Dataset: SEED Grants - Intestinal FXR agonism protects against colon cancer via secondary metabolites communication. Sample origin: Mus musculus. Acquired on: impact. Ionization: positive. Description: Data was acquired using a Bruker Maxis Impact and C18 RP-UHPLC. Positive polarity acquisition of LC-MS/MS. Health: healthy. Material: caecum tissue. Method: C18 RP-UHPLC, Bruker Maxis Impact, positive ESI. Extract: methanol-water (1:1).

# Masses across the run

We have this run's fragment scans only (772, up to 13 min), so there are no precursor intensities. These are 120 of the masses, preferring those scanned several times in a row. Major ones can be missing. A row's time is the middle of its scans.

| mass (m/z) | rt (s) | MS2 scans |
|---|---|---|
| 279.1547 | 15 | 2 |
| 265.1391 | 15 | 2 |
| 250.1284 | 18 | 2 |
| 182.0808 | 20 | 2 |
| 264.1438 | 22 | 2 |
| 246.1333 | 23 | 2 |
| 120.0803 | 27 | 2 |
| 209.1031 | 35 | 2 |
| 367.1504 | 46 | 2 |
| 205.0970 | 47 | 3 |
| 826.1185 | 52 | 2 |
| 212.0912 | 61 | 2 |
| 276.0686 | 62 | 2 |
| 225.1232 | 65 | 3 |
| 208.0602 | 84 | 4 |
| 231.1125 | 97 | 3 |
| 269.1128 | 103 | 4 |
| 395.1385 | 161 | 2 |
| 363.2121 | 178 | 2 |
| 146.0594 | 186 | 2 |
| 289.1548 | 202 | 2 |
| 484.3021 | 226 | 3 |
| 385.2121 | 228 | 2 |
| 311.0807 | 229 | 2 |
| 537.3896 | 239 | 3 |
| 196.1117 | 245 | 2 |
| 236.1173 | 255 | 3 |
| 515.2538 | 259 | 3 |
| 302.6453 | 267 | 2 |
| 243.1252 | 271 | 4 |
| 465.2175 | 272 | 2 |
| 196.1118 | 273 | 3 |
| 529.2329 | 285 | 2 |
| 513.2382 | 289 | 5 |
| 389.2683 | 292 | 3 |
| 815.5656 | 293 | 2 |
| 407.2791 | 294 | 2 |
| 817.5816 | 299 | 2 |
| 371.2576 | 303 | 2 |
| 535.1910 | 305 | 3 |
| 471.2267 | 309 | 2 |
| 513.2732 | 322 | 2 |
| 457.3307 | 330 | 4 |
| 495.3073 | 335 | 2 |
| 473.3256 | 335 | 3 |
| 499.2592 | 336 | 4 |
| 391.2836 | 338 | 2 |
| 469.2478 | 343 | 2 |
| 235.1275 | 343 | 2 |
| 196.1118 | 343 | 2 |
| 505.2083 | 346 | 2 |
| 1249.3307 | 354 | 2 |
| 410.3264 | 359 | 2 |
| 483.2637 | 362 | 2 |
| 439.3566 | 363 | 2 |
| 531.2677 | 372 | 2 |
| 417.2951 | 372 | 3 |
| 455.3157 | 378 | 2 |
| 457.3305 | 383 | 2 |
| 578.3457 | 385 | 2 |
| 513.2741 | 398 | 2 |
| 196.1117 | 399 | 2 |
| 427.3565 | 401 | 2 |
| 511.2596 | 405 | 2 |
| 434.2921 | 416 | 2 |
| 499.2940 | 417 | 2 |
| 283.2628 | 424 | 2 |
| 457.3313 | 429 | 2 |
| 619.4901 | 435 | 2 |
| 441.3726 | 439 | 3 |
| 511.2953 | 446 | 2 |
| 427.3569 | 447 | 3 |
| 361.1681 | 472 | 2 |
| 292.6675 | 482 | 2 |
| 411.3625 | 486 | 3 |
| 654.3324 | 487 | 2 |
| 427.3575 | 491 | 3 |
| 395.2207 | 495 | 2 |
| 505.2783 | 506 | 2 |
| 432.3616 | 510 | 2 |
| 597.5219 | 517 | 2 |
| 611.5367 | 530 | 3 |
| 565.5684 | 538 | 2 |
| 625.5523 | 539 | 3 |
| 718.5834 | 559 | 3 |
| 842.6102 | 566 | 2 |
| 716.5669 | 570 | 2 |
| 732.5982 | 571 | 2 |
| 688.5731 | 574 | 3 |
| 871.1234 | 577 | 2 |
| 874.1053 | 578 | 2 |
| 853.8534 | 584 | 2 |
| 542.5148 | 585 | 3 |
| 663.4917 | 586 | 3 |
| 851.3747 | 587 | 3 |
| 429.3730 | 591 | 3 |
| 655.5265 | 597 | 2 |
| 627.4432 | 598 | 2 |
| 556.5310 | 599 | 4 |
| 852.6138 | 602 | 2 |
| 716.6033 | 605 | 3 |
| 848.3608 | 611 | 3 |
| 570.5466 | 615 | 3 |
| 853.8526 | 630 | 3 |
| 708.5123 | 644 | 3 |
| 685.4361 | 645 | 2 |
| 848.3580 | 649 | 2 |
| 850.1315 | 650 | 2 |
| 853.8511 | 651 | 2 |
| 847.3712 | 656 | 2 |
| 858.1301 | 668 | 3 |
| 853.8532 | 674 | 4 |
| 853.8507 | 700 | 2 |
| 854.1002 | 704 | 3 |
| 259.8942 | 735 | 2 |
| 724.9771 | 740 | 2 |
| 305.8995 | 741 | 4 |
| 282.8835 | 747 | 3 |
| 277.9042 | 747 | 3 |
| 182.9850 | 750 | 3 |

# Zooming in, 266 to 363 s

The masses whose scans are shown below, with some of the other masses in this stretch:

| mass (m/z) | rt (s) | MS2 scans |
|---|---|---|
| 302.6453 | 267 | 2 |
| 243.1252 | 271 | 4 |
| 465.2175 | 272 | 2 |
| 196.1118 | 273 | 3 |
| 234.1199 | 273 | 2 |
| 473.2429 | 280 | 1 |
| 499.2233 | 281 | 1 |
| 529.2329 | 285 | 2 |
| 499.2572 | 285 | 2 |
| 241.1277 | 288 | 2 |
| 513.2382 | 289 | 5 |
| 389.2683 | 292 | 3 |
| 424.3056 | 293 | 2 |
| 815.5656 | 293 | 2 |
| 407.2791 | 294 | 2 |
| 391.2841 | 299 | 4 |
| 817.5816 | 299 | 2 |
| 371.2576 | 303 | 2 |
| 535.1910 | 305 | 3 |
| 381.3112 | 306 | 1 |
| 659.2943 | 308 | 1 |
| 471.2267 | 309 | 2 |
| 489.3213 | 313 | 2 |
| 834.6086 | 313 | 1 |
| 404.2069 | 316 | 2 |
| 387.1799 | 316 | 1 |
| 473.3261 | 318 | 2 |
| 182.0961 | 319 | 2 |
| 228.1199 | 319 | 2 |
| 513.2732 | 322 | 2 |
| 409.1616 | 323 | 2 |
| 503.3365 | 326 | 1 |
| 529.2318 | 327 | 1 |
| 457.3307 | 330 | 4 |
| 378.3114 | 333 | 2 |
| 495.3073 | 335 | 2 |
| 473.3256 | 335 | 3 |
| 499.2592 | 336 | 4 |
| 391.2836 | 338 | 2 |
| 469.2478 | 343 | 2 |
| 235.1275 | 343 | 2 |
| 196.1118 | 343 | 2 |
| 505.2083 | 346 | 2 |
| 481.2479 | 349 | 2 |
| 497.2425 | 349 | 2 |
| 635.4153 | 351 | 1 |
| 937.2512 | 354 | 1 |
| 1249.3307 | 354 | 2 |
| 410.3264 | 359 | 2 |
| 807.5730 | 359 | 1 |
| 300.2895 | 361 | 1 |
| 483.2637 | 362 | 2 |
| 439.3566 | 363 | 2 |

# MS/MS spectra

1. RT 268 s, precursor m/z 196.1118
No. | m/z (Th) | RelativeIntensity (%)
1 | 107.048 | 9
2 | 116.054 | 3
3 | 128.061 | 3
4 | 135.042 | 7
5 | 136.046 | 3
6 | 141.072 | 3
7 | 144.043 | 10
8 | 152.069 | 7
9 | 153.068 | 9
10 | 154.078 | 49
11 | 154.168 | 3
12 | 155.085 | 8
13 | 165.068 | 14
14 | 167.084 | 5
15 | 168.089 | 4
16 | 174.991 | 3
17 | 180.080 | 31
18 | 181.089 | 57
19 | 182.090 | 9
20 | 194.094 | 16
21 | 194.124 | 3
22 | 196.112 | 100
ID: Tentative composition C14H14N+. The call may need more than this one scan.
Peaks:
  154.078 C12H10+•
  155.085 C12H11+ (loss of C2H3N)
  180.080 C13H10N+ (loss of CH4)
  181.089 C13H11N+•
  196.112 C14H14N+ precursor

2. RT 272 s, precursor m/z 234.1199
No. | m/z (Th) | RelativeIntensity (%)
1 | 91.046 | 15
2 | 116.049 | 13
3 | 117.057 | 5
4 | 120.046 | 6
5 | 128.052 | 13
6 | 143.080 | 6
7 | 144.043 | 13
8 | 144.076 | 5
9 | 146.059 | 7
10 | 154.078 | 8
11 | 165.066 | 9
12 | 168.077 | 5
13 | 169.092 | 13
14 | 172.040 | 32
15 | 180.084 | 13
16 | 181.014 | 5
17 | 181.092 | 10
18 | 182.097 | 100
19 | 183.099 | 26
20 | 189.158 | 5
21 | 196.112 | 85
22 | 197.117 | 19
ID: Small ions: 144.076 C5H10N3O2+. No confident formula. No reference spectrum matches.

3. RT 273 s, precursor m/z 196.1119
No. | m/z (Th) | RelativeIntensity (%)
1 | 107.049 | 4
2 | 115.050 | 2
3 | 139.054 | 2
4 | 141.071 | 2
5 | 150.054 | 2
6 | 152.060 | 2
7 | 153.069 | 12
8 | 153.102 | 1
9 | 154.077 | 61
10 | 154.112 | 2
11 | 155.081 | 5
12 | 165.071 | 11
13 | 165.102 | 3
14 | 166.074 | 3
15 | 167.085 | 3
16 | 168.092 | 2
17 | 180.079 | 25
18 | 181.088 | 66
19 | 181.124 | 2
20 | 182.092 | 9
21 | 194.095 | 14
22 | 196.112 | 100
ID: The ion is C14H14N+.
Peaks:
  153.069 C12H9+ (loss of C2H5N)
  154.077 C12H10+•
  167.085 C13H11+ (loss of CH3N)
  181.088 C13H11N+•
  196.112 C14H14N+ precursor

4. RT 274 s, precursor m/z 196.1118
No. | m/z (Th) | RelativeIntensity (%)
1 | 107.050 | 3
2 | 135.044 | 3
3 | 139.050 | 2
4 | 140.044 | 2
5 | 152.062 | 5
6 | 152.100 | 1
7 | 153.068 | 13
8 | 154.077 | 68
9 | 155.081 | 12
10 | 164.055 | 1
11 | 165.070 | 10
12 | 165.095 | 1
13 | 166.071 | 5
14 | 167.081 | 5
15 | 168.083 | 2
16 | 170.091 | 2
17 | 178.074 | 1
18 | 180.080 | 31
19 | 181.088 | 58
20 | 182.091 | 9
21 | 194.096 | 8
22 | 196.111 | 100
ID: Tentative composition C14H14N+. The call may need more than this one scan.
Peaks:
  154.077 C12H10+•
  165.070 C13H9+ (loss of CH5N)
  180.080 C13H10N+ (loss of CH4)
  181.088 C13H11N+•
  196.111 C14H14N+ precursor

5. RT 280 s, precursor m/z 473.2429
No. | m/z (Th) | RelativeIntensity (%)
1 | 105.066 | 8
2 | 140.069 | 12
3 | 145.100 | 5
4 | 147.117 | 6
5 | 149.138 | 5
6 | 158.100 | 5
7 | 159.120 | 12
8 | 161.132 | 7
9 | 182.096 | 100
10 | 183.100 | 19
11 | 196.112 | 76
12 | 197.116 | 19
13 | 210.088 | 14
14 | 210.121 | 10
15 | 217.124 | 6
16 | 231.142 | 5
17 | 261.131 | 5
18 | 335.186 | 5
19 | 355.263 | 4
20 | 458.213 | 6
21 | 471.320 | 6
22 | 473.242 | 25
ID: Tentative composition C29H33N2O4+.
Peaks:
  105.066 C3H9N2O2+
  145.100 C11H13+
  147.117 C11H15+
  161.132 C12H17+
  182.096 C13H12N+
  196.112 C14H14N+
  210.088 C11H14O4+•
  473.242 C29H33N2O4+ precursor
Possible structures for C29H32N2O4 [M+H]+ (probability):
  CN(CCC1CCc2c(cccc2OCC(=O)O)C1)C(=O)C(N)(c1ccccc1)c1ccccc1: 0.04
  CC(O)C(=O)Oc1cccc2c1CCC(CN(C)C(=O)CN(c1ccccc1)c1ccccc1)C2: 0.04
  CN(CCC1CCc2c(cccc2OCC(=O)O)C1)C(=O)CN(c1ccccc1)c1ccccc1: 0.04
  COC(=O)COc1cccc2c1CCC(CN(C)C(=O)CN(c1ccccc1)c1ccccc1)C2: 0.04
  other: 0.84

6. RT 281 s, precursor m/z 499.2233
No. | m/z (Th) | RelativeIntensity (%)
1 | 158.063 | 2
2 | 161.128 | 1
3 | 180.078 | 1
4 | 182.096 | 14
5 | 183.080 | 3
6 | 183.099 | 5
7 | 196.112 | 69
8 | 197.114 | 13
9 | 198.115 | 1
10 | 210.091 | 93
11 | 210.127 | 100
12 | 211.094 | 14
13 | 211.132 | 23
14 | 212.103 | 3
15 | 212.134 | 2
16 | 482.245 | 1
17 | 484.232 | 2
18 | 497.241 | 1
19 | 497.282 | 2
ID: Formula candidates: C25H36N2NaO5S+ 0.10. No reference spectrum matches.

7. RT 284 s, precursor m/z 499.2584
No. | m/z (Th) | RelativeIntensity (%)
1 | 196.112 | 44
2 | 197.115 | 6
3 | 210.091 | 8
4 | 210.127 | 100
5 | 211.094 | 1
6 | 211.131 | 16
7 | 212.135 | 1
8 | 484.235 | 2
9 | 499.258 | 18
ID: C31H35N2O4+; most likely C31H34N2O4 as [M+H]+. No structure assigned.
Peaks:
  196.112 C14H14N+
  210.091 C14H12NO+
  210.127 C15H16N+
  499.258 C31H35N2O4+ precursor
Possible structures for C31H34N2O4 [M+H]+ (probability):
  CN(C)c1ccc(-c2ccc(CN(C(=O)C3CCCCC3)c3cccc(C=CC(=O)OO)c3)cc2)cc1 (in silico): 0.11
  COC(=O)C=Cc1cccc(N(Cc2ccc(-c3ccc(N(C)C)cc3)cc2)C(=O)C2CCOCC2)c1: 0.07
  other: 0.82

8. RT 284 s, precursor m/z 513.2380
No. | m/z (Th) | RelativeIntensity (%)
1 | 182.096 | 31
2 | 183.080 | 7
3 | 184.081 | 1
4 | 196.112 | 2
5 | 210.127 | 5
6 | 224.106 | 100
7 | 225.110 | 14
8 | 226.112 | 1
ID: Formula candidates: C31H33N2O5+ 0.54. If right, neutral C31H32N2O5, [M+H]+. If C31H33N2O5+: fragment formulas: 224.106 C15H14NO+, 210.127 C15H16N+, 183.080 C13H11O+, 182.096 C13H12N+. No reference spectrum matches.

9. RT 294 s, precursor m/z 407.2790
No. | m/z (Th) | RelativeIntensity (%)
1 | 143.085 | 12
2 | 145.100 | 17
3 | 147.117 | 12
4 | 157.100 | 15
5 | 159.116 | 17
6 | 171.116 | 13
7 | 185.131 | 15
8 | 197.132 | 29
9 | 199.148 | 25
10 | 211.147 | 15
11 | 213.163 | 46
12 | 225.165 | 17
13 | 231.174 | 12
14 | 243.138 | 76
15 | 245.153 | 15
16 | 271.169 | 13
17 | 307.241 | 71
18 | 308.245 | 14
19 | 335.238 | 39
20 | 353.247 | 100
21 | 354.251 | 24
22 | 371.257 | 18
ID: Putatively 3-alpha-7-beta-12-keto (C24H38O5, [M+H]+): CC(CCC(=O)O)C1CCC2C3C(O)CC4CC(O)CCC4(C)C3CC(=O)C12C.
Peaks:
  143.085 C11H11+
  145.100 C11H13+
  147.117 C11H15+
  157.100 C12H13+
  159.116 C12H15+
  171.116 C13H15+
  185.131 C14H17+
  197.132 C15H17+
  199.148 C15H19+
  211.147 C16H19+
  213.163 C16H21+
  231.174 C16H23O+
  245.153 C16H21O2+
  307.241 C23H31+
  353.247 C24H33O2+ (loss of 3 H2O)
  371.257 C24H35O3+ (loss of 2 H2O)

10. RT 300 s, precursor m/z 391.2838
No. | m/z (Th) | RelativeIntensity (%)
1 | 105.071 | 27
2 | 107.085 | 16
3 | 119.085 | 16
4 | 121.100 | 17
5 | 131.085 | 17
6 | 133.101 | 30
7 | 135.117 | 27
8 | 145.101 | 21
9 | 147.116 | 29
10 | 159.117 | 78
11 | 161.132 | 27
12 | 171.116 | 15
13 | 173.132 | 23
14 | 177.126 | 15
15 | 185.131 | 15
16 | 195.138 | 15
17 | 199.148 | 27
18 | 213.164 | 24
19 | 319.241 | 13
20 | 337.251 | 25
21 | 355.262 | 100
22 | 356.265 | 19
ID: The ion is C24H39O4+. Class: Steroids and steroid derivatives.
Peaks:
  107.085 C8H11+
  119.085 C9H11+
  121.100 C9H13+
  131.085 C10H11+
  133.101 C10H13+
  135.117 C10H15+
  145.101 C11H13+
  147.116 C11H15+
  159.117 C12H15+
  161.132 C12H17+
  171.116 C13H15+
  173.132 C13H17+
  177.126 C12H17O+
  185.131 C14H17+
  195.138 C12H19O2+
  199.148 C15H19+
  213.164 C16H21+
  319.241 C24H31+
  337.251 C24H33O+ (loss of 3 H2O)
  355.262 C24H35O2+ (loss of 2 H2O)

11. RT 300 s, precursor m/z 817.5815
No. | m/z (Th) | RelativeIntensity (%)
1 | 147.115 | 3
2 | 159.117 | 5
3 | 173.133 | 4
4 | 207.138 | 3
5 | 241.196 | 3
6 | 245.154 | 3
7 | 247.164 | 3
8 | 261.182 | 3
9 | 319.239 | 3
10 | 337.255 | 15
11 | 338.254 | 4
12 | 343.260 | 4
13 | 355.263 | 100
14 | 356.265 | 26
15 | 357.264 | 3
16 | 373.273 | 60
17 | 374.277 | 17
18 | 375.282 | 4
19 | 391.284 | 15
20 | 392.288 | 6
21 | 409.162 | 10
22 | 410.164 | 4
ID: The ion is C48H81O10+. Class: Steroids and steroid derivatives.
Peaks:
  159.117 C12H15+
  173.133 C13H17+
  355.263 C24H35O2+
  373.273 C24H37O3+
  391.284 C24H39O4+
  409.162 C24H25O6+

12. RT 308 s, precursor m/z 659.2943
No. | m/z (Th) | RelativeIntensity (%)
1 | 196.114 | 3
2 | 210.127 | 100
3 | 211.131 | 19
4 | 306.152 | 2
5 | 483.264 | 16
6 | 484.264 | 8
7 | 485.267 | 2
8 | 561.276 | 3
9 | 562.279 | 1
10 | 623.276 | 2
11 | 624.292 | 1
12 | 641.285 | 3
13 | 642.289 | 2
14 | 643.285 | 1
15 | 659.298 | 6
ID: Formula candidates: C37H43N2O9+ 0.34. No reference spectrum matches.

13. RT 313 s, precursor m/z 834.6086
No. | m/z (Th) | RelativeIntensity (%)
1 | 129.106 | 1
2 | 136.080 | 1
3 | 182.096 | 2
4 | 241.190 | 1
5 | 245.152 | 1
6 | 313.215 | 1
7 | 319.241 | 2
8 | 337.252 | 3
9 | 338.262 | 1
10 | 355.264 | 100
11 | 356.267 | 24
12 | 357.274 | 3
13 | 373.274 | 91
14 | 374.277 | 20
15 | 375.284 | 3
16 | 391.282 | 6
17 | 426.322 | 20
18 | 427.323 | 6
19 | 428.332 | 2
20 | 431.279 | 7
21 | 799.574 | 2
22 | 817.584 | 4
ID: The ion is C48H84NO10+. Class: Steroids and steroid derivatives.
Peaks:
  355.264 C24H35O2+
  373.274 C24H37O3+
  391.282 C24H39O4+
  426.322 C24H44NO5+
  431.279 C26H39O5+

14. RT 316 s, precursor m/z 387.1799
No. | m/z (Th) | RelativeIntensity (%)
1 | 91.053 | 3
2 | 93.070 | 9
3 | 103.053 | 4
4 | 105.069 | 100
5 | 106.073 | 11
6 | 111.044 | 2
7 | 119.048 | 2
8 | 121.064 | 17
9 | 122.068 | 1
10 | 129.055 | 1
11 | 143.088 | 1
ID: Tentatively Cc1ccc(C2OC3COC(c4ccc(C)cc4)OC3C(C(O)CO)O2)cc1 (C22H26O6, [M+H]+).
Peaks:
  93.070 C7H9+
  105.069 C8H9+
  121.064 C8H9O+
Possible structures for C22H26O6 [M+H]+ (probability):
  Cc1ccc(C2OC3COC(c4ccc(C)cc4)OC3C(C(O)CO)O2)cc1: 0.51
  Cc1ccc(C2OCC(C3OC(c4ccc(C)cc4)OC3C(O)CO)O2)cc1: 0.05
  Cc1ccc(C2OCC(C(O)C(O)C3COC(c4ccc(C)cc4)O3)O2)cc1: 0.04
  other: 0.40

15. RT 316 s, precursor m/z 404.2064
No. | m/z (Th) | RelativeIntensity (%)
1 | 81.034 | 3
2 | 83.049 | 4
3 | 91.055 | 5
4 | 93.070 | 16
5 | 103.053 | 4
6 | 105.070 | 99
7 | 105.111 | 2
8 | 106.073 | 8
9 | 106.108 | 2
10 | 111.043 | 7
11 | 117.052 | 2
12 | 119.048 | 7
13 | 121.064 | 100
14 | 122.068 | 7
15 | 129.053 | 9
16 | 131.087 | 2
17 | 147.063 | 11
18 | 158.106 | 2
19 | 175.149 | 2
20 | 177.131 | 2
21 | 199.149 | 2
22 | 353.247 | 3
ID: Comes out with scan 14, and the two masses fit one molecule, C22H26O6, as [M+H]+ there and [M+NH4]+ here. So this ion is probably C22H30NO6+.
Peaks:
  83.049 C5H7O+
  91.055 C7H7+
  93.070 C7H9+
  105.070 C8H9+
  111.043 C6H7O2+
  121.064 C8H9O+
  129.053 C6H9O3+
Possible structures for C22H26O6 [M+NH4]+ (probability):
  Cc1ccc(C2OC3COC(c4ccc(C)cc4)OC3C(C(O)CO)O2)cc1: 0.46
  Cc1ccc(C2OCC(C(O)C(O)C3COC(c4ccc(C)cc4)O3)O2)cc1: 0.08
  Cc1ccccc1C1OC2COC(c3ccccc3C)OC2C(C(O)CO)O1: 0.05
  Cc1ccc(C2OCC(C3OC(c4ccc(C)cc4)OC3C(O)CO)O2)cc1: 0.05
  other: 0.36

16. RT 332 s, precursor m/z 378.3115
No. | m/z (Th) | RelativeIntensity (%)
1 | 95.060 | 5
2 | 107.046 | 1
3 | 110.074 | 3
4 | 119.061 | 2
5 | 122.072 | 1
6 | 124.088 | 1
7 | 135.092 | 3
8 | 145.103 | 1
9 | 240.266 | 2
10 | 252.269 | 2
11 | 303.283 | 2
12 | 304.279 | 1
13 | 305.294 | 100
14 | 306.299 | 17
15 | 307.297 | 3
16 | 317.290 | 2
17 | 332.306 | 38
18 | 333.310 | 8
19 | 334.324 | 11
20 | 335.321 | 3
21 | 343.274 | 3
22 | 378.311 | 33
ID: C22H40N3O2+; most likely C22H39N3O2 as [M+H]+. No structure assigned. Class: Carboxylic acids and derivatives.
Peaks:
  95.060 C5H7N2+
  305.294 C20H37N2+ (loss of C2H3NO2)
  332.306 C21H38N3+ (loss of CH2O2)
  378.311 C22H40N3O2+ precursor
Possible structures for C22H39N3O2 [M+H]+ (probability):
  CCCCCCCCCCCCCCCC1NC(C(=O)O)Cc2[nH]cnc21 (in silico): 0.19
  other: 0.81

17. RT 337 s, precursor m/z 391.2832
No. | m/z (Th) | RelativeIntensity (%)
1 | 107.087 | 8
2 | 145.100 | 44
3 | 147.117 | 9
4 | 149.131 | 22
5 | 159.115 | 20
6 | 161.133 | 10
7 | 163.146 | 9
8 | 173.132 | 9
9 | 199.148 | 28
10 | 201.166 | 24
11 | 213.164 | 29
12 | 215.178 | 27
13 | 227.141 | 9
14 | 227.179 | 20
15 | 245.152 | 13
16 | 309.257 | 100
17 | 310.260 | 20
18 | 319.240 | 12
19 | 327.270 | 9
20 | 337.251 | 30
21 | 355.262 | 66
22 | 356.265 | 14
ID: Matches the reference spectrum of 12-Ketolithocholic acid. Formula C24H38O4, ion [M+H]+, structure C1C(=O)C2(C)C(C(C)CCC(=O)O)CCC2C2CCC3CC(O)CCC3(C)C12.
Peaks:
  145.100 C11H13+
  147.117 C11H15+
  149.131 C11H17+
  159.115 C12H15+
  173.132 C13H17+
  199.148 C15H19+
  215.178 C16H23+
  227.179 C17H23+
  245.152 C16H21O2+
  309.257 C23H33+
  319.240 C24H31+
  337.251 C24H33O+ (loss of 3 H2O)
  355.262 C24H35O2+ (loss of 2 H2O)

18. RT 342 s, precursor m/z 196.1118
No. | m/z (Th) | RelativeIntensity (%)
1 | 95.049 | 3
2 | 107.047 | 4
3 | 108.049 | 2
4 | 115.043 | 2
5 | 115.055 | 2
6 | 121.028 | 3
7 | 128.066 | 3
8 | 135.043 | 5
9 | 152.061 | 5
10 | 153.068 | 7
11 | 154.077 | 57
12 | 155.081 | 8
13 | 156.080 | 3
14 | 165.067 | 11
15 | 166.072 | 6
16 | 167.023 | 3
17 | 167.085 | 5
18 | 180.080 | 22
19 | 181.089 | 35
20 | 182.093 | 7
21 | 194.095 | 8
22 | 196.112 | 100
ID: The ion is C14H14N+.
Peaks:
  153.068 C12H9+ (loss of C2H5N)
  154.077 C12H10+•
  167.085 C13H11+ (loss of CH3N)
  180.080 C13H10N+ (loss of CH4)
  181.089 C13H11N+•
  196.112 C14H14N+ precursor

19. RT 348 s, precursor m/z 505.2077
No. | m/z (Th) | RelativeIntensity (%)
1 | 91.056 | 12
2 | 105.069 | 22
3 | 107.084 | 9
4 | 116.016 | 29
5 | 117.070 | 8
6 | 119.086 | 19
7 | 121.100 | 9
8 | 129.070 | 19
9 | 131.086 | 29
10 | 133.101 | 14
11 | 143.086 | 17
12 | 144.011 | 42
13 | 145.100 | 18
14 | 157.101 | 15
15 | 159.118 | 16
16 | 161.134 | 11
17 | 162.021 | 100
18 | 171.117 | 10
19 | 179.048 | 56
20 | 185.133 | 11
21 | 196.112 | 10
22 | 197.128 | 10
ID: Small ions: 157.101 C12H13+, 145.100 C11H13+, 143.086 C11H11+, 133.101 C10H13+, 131.086 C10H11+, 129.070 C10H9+, 121.100 C9H13+, 119.086 C9H11+, 117.070 C9H9+, 107.084 C8H11+, 105.069 C8H9+. No confident formula. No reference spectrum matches.

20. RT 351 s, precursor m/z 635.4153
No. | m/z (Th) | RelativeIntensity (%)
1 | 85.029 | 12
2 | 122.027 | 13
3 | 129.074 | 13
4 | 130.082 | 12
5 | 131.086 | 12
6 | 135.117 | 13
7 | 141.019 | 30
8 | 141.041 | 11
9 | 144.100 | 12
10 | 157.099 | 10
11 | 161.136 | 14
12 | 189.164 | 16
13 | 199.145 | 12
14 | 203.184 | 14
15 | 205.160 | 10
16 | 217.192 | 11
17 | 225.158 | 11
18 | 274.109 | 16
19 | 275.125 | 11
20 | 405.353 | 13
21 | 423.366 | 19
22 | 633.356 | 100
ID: Small ions: 135.117 C10H15+. No confident formula. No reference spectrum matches.

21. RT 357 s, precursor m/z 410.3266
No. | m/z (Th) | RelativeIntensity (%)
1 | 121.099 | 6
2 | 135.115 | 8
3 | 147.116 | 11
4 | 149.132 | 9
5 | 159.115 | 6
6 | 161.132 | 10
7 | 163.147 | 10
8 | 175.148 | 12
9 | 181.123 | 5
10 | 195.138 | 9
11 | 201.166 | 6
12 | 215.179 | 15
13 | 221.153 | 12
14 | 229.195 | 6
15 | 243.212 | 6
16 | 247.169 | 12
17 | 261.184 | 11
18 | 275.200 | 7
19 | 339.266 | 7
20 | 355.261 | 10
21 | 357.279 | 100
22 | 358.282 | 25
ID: Formula C24H40O4, ion [M+NH4]+. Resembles Deoxycholic acid (CC(CCC(=O)O)C1CCC2C3CCC4CC(O)CCC4(C)C3CC(O)C12C) but not peak for peak; possibly an isomer. Ambiguous: ChenoDeoxyCholic acid (CC(CCC(=O)O)C1CCC2C3C(O)CC4CC(O)CCC4(C)C3CCC12C) fits too.
Peaks:
  147.116 C11H15+
  149.132 C11H17+
  161.132 C12H17+
  163.147 C12H19+
  175.148 C13H19+
  181.123 C11H17O2+
  195.138 C12H19O2+
  215.179 C16H23+
  221.153 C14H21O2+
  339.266 C24H35O+
  357.279 C24H37O2+ (loss of 2 H2O + NH3)

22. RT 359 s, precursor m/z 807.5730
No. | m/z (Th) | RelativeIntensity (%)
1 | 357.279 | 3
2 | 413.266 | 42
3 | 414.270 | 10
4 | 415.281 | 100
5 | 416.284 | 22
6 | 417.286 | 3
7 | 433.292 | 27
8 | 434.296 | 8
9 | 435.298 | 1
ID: Comes out with scan 21, and together they fit one molecule, C24H40O4, as [M+NH4]+ there and [2M+Na]+ here. The ion is then C48H80NaO8+.

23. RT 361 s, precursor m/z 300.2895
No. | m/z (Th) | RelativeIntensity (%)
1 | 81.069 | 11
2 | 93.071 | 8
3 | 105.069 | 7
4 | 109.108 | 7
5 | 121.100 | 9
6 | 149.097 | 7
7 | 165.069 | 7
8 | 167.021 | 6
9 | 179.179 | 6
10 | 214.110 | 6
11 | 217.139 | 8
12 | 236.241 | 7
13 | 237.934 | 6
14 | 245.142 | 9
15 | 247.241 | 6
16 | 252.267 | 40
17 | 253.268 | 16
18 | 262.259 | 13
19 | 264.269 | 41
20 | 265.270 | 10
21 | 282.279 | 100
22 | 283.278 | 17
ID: The ion is C18H38NO2+.
Peaks:
  81.069 C6H9+
  105.069 C8H9+
  121.100 C9H13+
  247.241 C18H31+ (loss of 2 H2O + NH3)
  252.267 C17H34N+ (loss of CH4O2)
  264.269 C18H34N+ (loss of 2 H2O)
  282.279 C18H36NO+ (loss of H2O)

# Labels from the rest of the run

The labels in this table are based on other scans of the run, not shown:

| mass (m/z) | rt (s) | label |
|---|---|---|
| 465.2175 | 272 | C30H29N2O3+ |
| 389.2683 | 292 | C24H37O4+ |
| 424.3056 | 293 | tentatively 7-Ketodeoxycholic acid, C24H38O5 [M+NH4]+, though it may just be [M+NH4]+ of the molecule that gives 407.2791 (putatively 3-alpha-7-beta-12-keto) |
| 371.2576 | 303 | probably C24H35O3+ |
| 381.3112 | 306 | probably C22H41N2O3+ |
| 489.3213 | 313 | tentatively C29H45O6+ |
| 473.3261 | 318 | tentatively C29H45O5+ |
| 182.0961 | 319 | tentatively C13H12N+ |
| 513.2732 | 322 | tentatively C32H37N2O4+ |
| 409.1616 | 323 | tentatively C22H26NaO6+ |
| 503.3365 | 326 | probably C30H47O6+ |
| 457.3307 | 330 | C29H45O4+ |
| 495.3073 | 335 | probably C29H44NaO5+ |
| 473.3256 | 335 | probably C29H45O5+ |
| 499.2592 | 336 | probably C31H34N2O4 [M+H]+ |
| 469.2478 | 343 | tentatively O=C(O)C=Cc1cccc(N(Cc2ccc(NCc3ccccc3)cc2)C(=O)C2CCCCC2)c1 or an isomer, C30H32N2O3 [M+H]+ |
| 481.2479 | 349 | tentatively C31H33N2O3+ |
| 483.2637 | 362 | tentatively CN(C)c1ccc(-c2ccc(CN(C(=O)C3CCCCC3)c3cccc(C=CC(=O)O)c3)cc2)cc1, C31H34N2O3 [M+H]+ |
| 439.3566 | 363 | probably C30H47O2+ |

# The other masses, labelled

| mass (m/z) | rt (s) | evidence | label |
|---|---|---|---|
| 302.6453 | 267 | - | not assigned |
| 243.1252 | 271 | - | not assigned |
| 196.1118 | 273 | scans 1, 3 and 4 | tentatively C14H14N+ |
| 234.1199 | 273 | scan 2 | not assigned |
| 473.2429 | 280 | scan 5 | tentatively C29H33N2O4+ |
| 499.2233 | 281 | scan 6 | not assigned |
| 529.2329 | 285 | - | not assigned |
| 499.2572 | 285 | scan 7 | probably C31H34N2O4 [M+H]+ |
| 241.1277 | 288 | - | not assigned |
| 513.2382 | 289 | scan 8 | not assigned |
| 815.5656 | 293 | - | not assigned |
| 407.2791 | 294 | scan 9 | putatively 3-alpha-7-beta-12-keto, C24H38O5 [M+H]+ |
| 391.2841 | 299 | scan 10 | C24H39O4+ |
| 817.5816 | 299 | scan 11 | C48H81O10+ |
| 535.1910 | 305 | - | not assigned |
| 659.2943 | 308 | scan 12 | not assigned |
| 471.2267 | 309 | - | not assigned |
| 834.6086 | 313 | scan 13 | C48H84NO10+ |
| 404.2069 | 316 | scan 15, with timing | probably [M+NH4]+ of the molecule that gives 387.1799 (C22H26O6) |
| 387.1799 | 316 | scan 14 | tentatively Cc1ccc(C2OC3COC(c4ccc(C)cc4)OC3C(C(O)CO)O2)cc1, C22H26O6 [M+H]+ |
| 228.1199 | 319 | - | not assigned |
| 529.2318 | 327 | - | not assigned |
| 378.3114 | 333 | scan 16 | probably C22H39N3O2 [M+H]+ |
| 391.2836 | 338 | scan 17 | putatively 12-Ketolithocholic acid, C24H38O4 [M+H]+ |
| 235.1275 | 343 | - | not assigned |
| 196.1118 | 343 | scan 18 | C14H14N+ |
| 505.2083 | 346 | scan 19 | not assigned |
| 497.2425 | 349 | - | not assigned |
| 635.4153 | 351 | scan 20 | not assigned |
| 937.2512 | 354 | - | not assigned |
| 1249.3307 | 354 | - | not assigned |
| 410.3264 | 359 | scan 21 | tentatively Deoxycholic acid or an isomer, C24H40O4 [M+NH4]+ |
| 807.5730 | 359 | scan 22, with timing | probably [2M+Na]+ of the molecule that gives 410.3264 (tentatively Deoxycholic acid or an isomer) |
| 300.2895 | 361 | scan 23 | C18H38NO2+ |

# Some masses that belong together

- At 316 s, 2 masses probably come from one molecule, tentatively Cc1ccc(C2OC3COC(c4ccc(C)cc4)OC3C(C(O)CO)O2)cc1 (C22H26O6): 387.1799 [M+H]+ and 404.2069 [M+NH4]+.
- At 359 s, 2 masses probably come from one molecule, tentatively Deoxycholic acid or an isomer (C24H40O4): 410.3264 [M+NH4]+ and 807.5730 [2M+Na]+.